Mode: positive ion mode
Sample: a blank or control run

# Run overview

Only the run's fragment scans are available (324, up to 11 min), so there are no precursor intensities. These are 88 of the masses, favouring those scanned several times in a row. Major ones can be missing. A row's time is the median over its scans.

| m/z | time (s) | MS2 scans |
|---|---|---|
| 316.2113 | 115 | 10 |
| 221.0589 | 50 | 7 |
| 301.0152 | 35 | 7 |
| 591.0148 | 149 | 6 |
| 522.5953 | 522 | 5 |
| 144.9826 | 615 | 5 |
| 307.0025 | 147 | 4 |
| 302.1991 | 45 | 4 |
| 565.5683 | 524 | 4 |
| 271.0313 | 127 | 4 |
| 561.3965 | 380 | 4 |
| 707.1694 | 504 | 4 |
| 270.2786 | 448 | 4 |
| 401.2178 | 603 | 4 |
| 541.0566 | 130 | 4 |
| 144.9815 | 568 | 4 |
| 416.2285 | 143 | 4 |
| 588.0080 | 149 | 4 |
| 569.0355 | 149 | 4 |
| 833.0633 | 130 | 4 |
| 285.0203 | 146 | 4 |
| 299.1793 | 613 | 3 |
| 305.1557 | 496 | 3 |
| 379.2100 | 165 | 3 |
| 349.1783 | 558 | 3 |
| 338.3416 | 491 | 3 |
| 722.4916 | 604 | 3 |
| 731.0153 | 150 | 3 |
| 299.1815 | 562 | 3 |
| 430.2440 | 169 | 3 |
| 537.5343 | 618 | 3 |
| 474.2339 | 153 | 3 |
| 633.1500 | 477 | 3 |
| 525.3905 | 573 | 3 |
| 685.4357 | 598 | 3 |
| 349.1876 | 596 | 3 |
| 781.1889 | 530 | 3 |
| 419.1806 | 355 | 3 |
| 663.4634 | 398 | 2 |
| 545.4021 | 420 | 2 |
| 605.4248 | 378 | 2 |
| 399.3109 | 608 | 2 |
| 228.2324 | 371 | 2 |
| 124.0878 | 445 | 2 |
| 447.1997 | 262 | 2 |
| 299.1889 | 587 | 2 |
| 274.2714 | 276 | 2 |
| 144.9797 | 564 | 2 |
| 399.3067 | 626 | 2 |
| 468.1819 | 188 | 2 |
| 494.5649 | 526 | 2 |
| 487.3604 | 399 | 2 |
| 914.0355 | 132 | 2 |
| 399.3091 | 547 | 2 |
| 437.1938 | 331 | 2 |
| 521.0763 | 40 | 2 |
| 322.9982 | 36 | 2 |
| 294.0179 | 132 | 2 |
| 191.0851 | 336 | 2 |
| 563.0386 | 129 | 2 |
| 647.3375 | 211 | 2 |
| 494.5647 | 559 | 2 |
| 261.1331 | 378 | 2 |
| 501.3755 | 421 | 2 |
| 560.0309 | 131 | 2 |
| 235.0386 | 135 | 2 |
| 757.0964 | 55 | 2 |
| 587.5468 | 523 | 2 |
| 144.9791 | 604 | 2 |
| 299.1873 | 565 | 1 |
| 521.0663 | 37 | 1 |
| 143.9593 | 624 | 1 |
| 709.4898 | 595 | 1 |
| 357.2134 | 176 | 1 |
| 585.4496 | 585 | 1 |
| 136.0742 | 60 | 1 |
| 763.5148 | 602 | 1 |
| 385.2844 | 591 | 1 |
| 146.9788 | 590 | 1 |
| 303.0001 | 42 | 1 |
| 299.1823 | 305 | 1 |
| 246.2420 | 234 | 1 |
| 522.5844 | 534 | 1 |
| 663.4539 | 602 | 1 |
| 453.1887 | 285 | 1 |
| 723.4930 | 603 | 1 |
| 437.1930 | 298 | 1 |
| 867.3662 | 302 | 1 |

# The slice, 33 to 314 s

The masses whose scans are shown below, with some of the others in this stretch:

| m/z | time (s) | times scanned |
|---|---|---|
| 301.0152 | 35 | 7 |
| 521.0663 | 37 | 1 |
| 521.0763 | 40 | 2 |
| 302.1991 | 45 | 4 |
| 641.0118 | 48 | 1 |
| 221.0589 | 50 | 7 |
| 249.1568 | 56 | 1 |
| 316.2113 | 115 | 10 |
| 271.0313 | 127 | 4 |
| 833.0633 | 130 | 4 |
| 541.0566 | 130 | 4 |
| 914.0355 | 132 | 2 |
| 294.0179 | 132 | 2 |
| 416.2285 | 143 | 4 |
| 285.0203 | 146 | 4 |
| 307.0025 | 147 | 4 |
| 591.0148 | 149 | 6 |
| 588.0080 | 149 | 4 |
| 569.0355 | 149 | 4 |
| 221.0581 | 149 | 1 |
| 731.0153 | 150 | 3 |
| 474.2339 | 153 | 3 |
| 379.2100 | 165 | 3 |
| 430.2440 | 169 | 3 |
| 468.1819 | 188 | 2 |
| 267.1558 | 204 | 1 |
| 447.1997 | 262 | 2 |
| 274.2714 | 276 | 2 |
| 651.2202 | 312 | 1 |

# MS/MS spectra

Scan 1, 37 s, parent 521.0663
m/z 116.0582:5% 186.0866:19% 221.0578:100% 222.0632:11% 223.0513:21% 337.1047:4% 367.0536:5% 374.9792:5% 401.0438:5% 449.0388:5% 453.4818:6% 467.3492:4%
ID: Candidate ion formulas, none certain: C20H22N2NaO9S2+, score 0.10. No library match.

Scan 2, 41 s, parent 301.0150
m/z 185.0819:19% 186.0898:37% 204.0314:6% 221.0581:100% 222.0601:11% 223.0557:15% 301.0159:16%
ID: Losses from the precursor: SO3 to 221.0581. Candidate ion formulas, none certain: C10H10ClN4O3S+, score 0.10. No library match.

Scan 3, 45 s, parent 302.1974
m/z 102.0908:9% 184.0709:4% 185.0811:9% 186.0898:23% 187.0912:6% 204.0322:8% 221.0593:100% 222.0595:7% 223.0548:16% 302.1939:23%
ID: Ion formula probably C15H28NO5+. This scan alone may not settle the call. Much of the strong signal is not assigned to this ion.

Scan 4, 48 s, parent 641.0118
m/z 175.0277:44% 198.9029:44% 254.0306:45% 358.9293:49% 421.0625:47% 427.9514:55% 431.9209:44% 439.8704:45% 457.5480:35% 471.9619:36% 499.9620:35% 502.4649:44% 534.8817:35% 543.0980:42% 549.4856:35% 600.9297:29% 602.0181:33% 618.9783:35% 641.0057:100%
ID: Likely inorganic or metal-containing ion. Confidence 0.65.

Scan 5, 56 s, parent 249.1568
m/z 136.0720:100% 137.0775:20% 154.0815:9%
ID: Ion formula probably C12H22N2NaO2+. Another ion of the same compound would help confirm this.

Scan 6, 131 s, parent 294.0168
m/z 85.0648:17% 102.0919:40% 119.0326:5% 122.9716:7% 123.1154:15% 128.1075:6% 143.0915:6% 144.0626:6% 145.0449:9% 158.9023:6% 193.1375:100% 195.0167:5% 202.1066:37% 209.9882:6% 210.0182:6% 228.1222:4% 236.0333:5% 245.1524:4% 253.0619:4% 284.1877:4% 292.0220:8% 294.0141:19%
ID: Low-mass fragments fit 85.0648 C5H9O+. Formula: undetermined. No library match.

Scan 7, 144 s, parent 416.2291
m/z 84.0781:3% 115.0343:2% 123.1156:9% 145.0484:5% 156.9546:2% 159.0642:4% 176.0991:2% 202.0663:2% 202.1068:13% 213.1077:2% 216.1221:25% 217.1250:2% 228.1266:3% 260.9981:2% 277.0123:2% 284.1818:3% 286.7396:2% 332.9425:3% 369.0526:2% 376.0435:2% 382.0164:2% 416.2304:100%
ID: Ion formula probably C21H30N5O4+. Confidence 0.55.
Assigned peaks: 416.2304 precursor; 216.1221 C10H18NO4+; 202.1068 C9H16NO4+; 159.0642 C7H11O4+; 145.0484 C6H9O4+; 123.1156 C9H15+

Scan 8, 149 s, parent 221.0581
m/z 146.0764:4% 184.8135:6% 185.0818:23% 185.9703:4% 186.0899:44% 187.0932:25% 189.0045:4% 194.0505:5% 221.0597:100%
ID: Likely formula C10H9ClN4 ([M+H]+, ion C10H10ClN4+). This scan alone may not settle the call. Confidence 0.89.
Assigned peaks: 221.0597 precursor; 186.0899 C10H10N4+•; 185.0818 C10H9N4+

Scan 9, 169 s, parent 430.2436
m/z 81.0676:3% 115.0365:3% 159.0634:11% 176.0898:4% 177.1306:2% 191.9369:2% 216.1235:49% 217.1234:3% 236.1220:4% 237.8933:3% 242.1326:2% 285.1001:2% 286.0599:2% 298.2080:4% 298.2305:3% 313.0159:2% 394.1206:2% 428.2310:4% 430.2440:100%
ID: [M+H]+ of C21H35NO8, probably COC(=O)CCC(=O)OCCN1C(C)(C)CC(OC(=O)CCC(=O)OC)CC1(C)C. This scan alone may not settle the call. Confidence 0.73.
Ranked candidates for C21H35NO8 [M+H]+: COC(=O)CCC(=O)OCCN1C(C)(C)CC(OC(=O)CCC(=O)OC)CC1(C)C (0.73); none of these (0.27)
Assigned peaks: 430.2440 precursor; 216.1235 C10H18NO4+

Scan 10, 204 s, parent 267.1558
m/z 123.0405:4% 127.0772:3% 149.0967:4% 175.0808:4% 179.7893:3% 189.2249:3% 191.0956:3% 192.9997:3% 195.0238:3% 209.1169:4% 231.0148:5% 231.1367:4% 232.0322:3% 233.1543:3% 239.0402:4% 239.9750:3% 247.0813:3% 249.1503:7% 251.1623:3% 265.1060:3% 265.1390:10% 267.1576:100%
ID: Formula: undetermined. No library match.

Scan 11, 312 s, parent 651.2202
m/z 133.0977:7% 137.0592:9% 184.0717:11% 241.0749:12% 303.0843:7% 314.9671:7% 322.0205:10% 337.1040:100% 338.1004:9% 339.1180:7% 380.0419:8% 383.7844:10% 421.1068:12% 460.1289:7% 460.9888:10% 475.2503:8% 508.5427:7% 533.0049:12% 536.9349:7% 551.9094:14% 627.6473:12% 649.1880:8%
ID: Ion formula probably C36H36NaO10+. Confidence 0.57.
Assigned peaks: 421.1068 C27H17O5+; 337.1040 C18H18NaO5+; 303.0843 C14H16NaO6+; 137.0592 C8H9O2+

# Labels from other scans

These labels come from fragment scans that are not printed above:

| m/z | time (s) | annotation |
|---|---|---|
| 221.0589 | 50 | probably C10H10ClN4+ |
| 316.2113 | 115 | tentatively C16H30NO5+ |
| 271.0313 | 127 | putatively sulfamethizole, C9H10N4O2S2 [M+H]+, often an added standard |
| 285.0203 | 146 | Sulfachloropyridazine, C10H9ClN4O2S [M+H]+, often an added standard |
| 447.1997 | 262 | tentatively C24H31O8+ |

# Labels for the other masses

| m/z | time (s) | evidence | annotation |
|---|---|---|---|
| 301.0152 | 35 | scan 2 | unknown |
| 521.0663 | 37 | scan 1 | unknown |
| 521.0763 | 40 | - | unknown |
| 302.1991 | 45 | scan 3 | tentatively C15H28NO5+ (the spectrum may be mixed) |
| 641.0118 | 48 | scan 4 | probably an inorganic or metal-containing ion |
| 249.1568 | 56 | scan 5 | tentatively C12H22N2NaO2+ |
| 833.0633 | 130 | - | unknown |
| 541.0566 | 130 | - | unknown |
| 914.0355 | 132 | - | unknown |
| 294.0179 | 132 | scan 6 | unknown |
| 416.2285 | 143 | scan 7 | tentatively C21H30N5O4+ |
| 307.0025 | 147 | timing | probably [M+Na]+ of the molecule that gives 285.0203 (Sulfachloropyridazine), often an added standard |
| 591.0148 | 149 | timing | probably [2M+Na]+ of the molecule that gives 285.0203 (Sulfachloropyridazine), often an added standard |
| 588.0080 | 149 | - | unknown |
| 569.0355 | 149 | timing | probably [2M+H]+ of the molecule that gives 285.0203 (Sulfachloropyridazine), often an added standard |
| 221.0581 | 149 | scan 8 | probably C10H9ClN4 [M+H]+ |
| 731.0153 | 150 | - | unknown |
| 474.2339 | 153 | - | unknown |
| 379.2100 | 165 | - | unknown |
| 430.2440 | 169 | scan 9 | likely COC(=O)CCC(=O)OCCN1C(C)(C)CC(OC(=O)CCC(=O)OC)CC1(C)C, C21H35NO8 [M+H]+, usually a lab contaminant |
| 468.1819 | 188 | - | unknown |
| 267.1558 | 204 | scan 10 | unknown |
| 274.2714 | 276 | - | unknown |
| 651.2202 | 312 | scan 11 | tentatively C36H36NaO10+ |

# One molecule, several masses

- At 146 s, 4 masses probably come from one molecule, Sulfachloropyridazine (C10H9ClN4O2S), often an added standard: 285.0203 [M+H]+, 307.0025 [M+Na]+, 569.0355 [2M+H]+ and 591.0148 [2M+Na]+.